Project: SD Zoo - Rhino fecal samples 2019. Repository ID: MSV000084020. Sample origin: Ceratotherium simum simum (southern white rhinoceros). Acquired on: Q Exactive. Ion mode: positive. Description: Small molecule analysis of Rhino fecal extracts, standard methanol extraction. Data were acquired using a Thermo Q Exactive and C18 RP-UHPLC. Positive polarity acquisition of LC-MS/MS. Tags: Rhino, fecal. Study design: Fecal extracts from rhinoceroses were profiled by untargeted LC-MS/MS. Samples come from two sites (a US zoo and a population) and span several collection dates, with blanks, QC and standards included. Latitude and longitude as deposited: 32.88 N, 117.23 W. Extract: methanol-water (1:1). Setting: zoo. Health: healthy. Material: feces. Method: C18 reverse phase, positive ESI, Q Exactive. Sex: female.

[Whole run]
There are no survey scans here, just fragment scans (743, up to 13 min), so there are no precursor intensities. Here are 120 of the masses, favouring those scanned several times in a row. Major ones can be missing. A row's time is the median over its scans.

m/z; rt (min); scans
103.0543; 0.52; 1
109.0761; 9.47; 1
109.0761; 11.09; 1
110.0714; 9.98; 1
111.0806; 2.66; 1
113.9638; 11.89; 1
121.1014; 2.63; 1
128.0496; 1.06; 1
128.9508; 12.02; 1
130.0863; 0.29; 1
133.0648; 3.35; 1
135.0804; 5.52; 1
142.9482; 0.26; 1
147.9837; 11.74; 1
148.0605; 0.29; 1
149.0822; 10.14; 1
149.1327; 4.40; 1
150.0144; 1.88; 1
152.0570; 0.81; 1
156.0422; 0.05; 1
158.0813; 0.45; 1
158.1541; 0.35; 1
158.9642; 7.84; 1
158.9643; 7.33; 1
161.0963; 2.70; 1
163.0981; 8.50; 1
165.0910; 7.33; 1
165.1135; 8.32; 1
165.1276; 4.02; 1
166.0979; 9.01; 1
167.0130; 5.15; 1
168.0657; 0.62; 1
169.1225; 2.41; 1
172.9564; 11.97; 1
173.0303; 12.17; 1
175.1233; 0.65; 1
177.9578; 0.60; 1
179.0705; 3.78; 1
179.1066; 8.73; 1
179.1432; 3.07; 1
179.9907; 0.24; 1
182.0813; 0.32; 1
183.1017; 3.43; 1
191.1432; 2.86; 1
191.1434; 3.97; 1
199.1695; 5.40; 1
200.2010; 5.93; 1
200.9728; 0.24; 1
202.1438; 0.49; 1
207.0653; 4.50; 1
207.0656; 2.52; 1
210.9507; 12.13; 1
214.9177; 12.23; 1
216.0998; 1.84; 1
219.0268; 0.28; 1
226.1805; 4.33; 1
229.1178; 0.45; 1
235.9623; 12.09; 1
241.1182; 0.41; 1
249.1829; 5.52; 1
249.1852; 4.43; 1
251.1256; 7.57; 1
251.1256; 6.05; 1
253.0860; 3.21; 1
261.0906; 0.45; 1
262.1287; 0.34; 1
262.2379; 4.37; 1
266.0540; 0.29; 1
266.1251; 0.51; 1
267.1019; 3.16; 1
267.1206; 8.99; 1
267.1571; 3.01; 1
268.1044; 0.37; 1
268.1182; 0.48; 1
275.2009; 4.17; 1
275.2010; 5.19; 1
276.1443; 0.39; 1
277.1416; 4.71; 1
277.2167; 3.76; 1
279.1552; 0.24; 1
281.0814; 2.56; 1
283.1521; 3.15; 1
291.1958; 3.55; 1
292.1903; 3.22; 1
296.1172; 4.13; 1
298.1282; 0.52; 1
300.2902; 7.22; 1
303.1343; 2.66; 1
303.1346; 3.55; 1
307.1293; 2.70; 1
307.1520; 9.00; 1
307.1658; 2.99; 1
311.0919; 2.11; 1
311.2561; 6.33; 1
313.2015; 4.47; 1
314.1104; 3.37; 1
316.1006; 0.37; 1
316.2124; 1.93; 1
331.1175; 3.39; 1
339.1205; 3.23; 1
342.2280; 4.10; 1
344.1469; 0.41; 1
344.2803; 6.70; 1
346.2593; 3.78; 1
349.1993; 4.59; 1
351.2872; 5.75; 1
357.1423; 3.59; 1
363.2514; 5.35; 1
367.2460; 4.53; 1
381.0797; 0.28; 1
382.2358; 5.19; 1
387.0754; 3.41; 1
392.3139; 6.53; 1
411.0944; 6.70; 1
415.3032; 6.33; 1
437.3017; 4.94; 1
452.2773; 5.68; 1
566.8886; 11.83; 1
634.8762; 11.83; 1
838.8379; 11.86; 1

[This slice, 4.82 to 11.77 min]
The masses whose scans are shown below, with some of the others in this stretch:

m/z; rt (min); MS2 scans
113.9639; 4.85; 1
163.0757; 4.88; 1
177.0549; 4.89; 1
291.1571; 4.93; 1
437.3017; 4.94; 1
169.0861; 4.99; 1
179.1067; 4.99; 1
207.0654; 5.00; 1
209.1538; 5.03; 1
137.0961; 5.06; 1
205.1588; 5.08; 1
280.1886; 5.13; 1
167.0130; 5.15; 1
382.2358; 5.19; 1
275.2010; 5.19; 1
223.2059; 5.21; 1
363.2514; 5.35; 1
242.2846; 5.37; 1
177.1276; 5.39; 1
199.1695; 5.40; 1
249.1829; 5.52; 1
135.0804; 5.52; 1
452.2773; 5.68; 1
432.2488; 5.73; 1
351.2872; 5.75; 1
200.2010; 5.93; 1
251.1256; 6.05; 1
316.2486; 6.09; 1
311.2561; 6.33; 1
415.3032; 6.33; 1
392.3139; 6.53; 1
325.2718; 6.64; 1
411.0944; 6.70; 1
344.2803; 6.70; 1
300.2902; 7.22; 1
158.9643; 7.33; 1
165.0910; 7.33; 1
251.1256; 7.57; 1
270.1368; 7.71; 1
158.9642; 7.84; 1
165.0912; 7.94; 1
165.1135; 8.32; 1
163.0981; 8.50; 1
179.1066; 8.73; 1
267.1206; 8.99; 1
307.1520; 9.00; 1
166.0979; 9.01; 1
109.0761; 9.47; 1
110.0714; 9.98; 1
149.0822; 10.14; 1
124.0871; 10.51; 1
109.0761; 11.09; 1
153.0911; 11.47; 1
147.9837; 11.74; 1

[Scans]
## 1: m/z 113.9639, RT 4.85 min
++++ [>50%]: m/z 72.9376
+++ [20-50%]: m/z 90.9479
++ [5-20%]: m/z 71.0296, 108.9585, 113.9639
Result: Reads as iron adduct ion (FeC2H4NO+).

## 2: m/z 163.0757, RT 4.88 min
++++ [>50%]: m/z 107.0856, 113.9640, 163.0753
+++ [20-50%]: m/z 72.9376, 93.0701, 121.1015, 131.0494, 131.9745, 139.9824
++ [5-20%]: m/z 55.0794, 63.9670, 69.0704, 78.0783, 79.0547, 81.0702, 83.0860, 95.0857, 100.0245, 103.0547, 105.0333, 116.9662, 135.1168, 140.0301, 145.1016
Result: Composition C10H11O2+; not identified further.

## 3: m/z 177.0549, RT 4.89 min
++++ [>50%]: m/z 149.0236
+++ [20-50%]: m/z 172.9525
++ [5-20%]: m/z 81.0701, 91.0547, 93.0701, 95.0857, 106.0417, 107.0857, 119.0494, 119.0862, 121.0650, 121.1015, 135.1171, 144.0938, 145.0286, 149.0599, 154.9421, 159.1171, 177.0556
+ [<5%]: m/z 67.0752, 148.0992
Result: Composition C10H9O3+; not identified further.
Fragment ions: 91.0547 C7H7+ (C3H2O3 lost); 93.0701 C7H9+ (C3O3 lost); 119.0494 C8H7O+ (C2H2O2 lost); 121.0650 C8H9O+ (C2O2 lost); 145.0286 C9H5O2+ (CH4O lost); 149.0236 C8H5O3+ (C2H4 lost); 149.0599 C9H9O2+ (CO lost); 177.0556 precursor
Possible structures for C10H10O4 [M+H-H2O]+ (probability): Monoethyl phthalate, CCOC(=O)c1ccccc1C(=O)O (18%); something else (82%)

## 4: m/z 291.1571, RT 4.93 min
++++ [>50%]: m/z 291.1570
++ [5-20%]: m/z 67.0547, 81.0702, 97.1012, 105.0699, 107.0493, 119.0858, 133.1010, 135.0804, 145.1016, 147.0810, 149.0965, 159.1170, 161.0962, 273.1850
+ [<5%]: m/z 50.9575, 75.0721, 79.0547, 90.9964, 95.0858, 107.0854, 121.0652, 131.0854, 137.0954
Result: Likely formula C15H24O4 ([M+Na]+, ion C15H24NaO4+).
Fragment ions: 67.0547 C5H7+; 79.0547 C6H7+; 81.0702 C6H9+; 95.0858 C7H11+; 97.1012 C7H13+; 105.0699 C8H9+; 107.0493 C7H7O+; 107.0854 C8H11+; 119.0858 C9H11+; 121.0652 C8H9O+; 131.0854 C10H11+; 133.1010 C10H13+; 135.0804 C9H11O+; 137.0954 C9H13O+; 145.1016 C11H13+; 147.0810 C10H11O+; 149.0965 C10H13O+; 159.1170 C12H15+; 161.0962 C11H13O+; 291.1570 precursor

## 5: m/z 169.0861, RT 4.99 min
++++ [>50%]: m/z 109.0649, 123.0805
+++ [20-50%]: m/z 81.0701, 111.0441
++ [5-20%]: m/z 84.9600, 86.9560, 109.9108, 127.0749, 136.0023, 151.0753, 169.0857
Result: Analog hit: Vanylglycol | COc1cc(C(O)CO)ccc1O | [M+H-H2O]+ | delta +2.0157 | +H2. Ion formula C9H13O3+. The formula is firmer than the structure.
Fragment ions: 81.0701 C6H9+ (C3H4O3 lost); 109.0649 C7H9O+ (C2H4O2 lost); 111.0441 C6H7O2+ (C3H6O lost); 123.0805 C8H11O+ (CH2O2 lost); 127.0749 C7H11O2+ (C2H2O lost); 151.0753 C9H11O2+ (H2O lost); 169.0857 precursor

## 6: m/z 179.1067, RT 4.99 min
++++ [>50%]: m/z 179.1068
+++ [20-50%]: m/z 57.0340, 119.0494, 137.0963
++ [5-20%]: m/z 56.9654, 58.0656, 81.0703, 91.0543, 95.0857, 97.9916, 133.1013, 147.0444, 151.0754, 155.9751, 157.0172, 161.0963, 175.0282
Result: Likely formula C11H14O2 ([M+H]+, ion C11H15O2+).
Fragment ions: 57.0340 C3H5O+; 81.0703 C6H9+ (C5H6O2 lost); 91.0543 C7H7+ (C4H8O2 lost); 95.0857 C7H11+ (C4H4O2 lost); 119.0494 C8H7O+ (C3H8O lost); 133.1013 C10H13+ (CH2O2 lost); 137.0963 C9H13O+ (C2H2O lost); 151.0754 C9H11O2+ (C2H4 lost); 161.0963 C11H13O+ (H2O lost); 179.1068 precursor
Possible structures for C11H14O2 [M+H]+ (probability): 1-phenylethyl propionate, CCC(=O)OC(C)c1ccccc1 (17%); hazakacin, CCC(=O)C(O)Cc1ccccc1 (4%); something else (79%)

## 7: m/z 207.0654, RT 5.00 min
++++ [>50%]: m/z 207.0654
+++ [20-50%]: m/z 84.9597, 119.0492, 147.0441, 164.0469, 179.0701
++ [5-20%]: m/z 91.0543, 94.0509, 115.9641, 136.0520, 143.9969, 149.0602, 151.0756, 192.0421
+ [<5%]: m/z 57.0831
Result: Likely formula C11H10O4 ([M+H]+, ion C11H11O4+).
Fragment ions: 91.0543 C7H7+; 119.0492 C8H7O+ (C3H4O3 lost); 136.0520 C8H8O2+•; 147.0441 C9H7O2+ (C2H4O2 lost); 149.0602 C9H9O2+ (C2H2O2 lost); 151.0756 C9H11O2+ (C2O2 lost); 164.0469 C9H8O3+•; 179.0701 C10H11O3+ (CO lost); 192.0421 C10H8O4+•; 207.0654 precursor

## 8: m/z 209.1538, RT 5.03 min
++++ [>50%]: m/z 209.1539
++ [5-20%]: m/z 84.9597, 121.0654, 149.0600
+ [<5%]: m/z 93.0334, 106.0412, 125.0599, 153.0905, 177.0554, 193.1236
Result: Likely formula C13H20O2 ([M+H]+, ion C13H21O2+).

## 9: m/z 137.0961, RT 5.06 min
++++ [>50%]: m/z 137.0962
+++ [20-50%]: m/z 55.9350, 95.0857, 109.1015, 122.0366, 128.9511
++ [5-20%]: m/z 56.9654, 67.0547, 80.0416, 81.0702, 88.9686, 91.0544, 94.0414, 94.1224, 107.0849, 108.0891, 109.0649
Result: Composition C9H13O+; not identified further.

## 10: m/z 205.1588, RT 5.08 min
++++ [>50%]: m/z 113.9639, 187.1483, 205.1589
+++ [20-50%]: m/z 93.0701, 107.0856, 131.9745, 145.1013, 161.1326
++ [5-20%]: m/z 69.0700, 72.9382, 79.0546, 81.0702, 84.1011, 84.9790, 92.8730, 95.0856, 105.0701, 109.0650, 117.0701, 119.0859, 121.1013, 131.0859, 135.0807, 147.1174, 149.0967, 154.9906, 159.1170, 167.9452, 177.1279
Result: Composition C14H21O+; not identified further.
Fragment ions: 69.0700 C5H9+; 79.0546 C6H7+; 81.0702 C6H9+; 93.0701 C7H9+; 95.0856 C7H11+; 105.0701 C8H9+; 107.0856 C8H11+ (C6H10O lost); 109.0650 C7H9O+ (C7H12 lost); 117.0701 C9H9+ (C5H12O lost); 119.0859 C9H11+ (C5H10O lost); 121.1013 C9H13+ (C5H8O lost); 131.0859 C10H11+ (C4H10O lost); 135.0807 C9H11O+ (C5H10 lost); 145.1013 C11H13+ (C3H8O lost); 147.1174 C11H15+ (C3H6O lost); 149.0967 C10H13O+ (C4H8 lost); 159.1170 C12H15+ (C2H6O lost); 161.1326 C12H17+ (C2H4O lost); 177.1279 C12H17O+ (C2H4 lost); 187.1483 C14H19+ (H2O lost); 205.1589 precursor

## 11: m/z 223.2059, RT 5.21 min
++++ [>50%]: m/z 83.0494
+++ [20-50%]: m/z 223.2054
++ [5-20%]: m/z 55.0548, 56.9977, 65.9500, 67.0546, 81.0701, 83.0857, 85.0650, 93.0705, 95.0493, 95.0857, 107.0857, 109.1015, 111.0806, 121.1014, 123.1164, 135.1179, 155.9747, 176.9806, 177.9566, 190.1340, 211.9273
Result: Composition C15H27O+; not identified further.
Fragment ions: 55.0548 C4H7+; 67.0546 C5H7+; 81.0701 C6H9+; 83.0494 C5H7O+; 83.0857 C6H11+; 85.0650 C5H9O+; 93.0705 C7H9+; 95.0493 C6H7O+; 95.0857 C7H11+; 107.0857 C8H11+; 109.1015 C8H13+; 111.0806 C7H11O+; 121.1014 C9H13+; 123.1164 C9H15+; 135.1179 C10H15+ (C5H12O lost); 223.2054 precursor

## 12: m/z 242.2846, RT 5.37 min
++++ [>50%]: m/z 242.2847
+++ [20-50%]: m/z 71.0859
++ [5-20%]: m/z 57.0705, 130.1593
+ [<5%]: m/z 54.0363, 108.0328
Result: Composition C16H36N+; not identified further.
Fragment ions: 57.0705 C4H9+; 71.0859 C5H11+; 130.1593 C8H20N+; 242.2847 precursor

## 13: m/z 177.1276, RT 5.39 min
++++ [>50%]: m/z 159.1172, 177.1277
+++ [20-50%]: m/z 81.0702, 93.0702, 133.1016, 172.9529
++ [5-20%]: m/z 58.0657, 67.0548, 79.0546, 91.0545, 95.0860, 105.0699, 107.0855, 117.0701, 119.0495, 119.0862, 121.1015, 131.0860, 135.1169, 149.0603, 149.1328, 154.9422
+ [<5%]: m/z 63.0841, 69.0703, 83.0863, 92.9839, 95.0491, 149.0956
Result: Composition C12H17O+; not identified further.
Fragment ions: 67.0548 C5H7+; 69.0703 C5H9+; 79.0546 C6H7+ (C6H10O lost); 81.0702 C6H9+ (C6H8O lost); 83.0863 C6H11+ (C6H6O lost); 91.0545 C7H7+ (C5H10O lost); 93.0702 C7H9+ (C5H8O lost); 95.0491 C6H7O+ (C6H10 lost); 95.0860 C7H11+ (C5H6O lost); 105.0699 C8H9+ (C4H8O lost); 107.0855 C8H11+ (C4H6O lost); 117.0701 C9H9+ (C3H8O lost); 119.0495 C8H7O+ (C4H10 lost); 119.0862 C9H11+ (C3H6O lost); 121.1015 C9H13+ (C3H4O lost); 131.0860 C10H11+ (C2H6O lost); 133.1016 C10H13+ (C2H4O lost); 135.1169 C10H15+ (C2H2O lost); 149.0956 C10H13O+ (C2H4 lost); 149.1328 C11H17+ (CO lost); 159.1172 C12H15+ (H2O lost); 177.1277 precursor

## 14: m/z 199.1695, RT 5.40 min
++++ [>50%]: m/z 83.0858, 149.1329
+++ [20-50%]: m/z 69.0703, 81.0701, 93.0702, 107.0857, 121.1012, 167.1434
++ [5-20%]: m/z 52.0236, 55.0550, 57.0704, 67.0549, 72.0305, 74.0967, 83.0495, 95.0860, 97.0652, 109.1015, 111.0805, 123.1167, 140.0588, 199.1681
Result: Composition C12H23O2+; not identified further.
Fragment ions: 55.0550 C4H7+; 57.0704 C4H9+; 67.0549 C5H7+; 69.0703 C5H9+; 81.0701 C6H9+; 83.0495 C5H7O+; 83.0858 C6H11+; 93.0702 C7H9+; 95.0860 C7H11+; 97.0652 C6H9O+; 107.0857 C8H11+; 109.1015 C8H13+ (C4H10O2 lost); 111.0805 C7H11O+ (C5H12O lost); 121.1012 C9H13+; 123.1167 C9H15+ (C3H8O2 lost); 149.1329 C11H17+; 167.1434 C11H19O+ (CH4O lost); 199.1681 precursor

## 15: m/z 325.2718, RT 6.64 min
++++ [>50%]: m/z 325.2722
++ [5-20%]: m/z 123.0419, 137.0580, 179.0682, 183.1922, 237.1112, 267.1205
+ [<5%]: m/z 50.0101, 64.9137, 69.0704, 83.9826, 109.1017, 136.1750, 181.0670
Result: By mass alone: 109.1017 C8H13+, 69.0704 C5H9+.

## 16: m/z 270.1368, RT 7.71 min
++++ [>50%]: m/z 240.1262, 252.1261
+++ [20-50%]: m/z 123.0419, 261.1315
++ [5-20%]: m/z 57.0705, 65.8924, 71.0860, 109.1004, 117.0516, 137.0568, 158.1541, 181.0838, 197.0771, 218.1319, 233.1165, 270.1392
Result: Neutral losses: H2O to 252.1261, CH2O to 240.1262. By mass alone: 158.1541 C9H20NO+, 71.0860 C5H11+. Formula candidates: C13H21ClN3O+, score 0.40.

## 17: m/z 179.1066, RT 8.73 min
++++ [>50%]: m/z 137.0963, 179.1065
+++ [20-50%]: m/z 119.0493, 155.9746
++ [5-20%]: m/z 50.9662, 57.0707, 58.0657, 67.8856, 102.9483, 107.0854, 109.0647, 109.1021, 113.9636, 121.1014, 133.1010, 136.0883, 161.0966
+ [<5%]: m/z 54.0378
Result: Likely formula C11H14O2 ([M+H]+, ion C11H15O2+).
Fragment ions: 57.0707 C4H9+; 107.0854 C8H11+ (C3H4O2 lost); 109.0647 C7H9O+ (C4H6O lost); 109.1021 C8H13+ (C3H2O2 lost); 119.0493 C8H7O+ (C3H8O lost); 121.1014 C9H13+ (C2H2O2 lost); 133.1010 C10H13+ (CH2O2 lost); 136.0883 C9H12O+•; 137.0963 C9H13O+ (C2H2O lost); 161.0966 C11H13O+ (H2O lost); 179.1065 precursor

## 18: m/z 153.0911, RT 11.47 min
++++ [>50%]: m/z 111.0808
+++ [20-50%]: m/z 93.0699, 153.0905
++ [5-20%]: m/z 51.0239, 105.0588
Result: Likely formula C9H12O2 ([M+H]+, ion C9H13O2+).
Fragment ions: 51.0239 C4H3+; 93.0699 C7H9+ (C2H4O2 lost); 111.0808 C7H11O+ (C2H2O lost); 153.0905 precursor
Possible structures for C9H12O2 [M+H]+ (probability): CC1C(=O)C(C)C2C=CC1O2 (35%); 1-[(1S,2S)-2-ethenylcyclopropyl]ethenyl acetate, C=CC1CC1C(=C)OC(C)=O (3%); something else (62%)

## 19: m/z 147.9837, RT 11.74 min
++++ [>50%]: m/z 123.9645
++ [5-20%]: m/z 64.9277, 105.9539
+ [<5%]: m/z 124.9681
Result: Reads as inorganic or metal-containing ion.

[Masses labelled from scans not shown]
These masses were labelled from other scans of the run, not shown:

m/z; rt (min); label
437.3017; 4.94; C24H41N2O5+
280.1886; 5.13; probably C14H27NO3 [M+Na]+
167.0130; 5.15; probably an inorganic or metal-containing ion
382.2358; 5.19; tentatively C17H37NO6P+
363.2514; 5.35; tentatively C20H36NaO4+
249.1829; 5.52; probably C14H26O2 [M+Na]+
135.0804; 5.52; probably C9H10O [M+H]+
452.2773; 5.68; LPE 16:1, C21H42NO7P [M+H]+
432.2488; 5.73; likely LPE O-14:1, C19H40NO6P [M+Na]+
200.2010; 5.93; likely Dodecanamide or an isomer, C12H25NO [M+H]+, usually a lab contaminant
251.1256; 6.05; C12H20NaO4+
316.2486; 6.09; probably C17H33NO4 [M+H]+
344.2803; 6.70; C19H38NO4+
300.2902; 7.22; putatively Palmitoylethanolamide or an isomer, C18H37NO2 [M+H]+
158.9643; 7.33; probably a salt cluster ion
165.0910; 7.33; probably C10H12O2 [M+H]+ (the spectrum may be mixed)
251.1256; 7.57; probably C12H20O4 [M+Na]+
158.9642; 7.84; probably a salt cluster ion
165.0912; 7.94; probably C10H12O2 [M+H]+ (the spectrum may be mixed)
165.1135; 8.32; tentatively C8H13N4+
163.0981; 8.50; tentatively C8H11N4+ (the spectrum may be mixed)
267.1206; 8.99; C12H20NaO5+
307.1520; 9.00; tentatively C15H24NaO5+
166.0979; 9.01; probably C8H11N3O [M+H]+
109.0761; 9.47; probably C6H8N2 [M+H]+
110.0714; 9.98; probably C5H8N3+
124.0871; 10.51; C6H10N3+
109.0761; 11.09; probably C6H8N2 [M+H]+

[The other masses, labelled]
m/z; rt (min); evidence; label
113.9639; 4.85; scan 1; probably an iron adduct ion
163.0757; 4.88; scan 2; probably C10H11O2+
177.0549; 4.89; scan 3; C10H9O3+
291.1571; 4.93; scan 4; probably C15H24O4 [M+Na]+
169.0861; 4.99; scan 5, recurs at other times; C9H13O3+ (perhaps background, or a peak's tail)
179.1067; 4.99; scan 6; probably C11H14O2 [M+H]+
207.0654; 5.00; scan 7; probably C11H10O4 [M+H]+
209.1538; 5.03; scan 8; probably C13H20O2 [M+H]+
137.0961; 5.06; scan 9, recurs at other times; probably C9H13O+ (perhaps background, or a peak's tail)
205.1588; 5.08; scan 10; C14H21O+
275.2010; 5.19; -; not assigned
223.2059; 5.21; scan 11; C15H27O+
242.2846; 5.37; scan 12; C16H36N+
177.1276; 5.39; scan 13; C12H17O+
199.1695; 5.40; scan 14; C12H23O2+
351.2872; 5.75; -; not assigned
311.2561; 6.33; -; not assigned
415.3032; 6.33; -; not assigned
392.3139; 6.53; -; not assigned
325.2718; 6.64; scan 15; not assigned
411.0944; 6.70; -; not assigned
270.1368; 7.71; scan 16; not assigned
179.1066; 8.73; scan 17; probably C11H14O2 [M+H]+
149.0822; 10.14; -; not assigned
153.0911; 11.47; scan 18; probably C9H12O2 [M+H]+
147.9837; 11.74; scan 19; probably an inorganic or metal-containing ion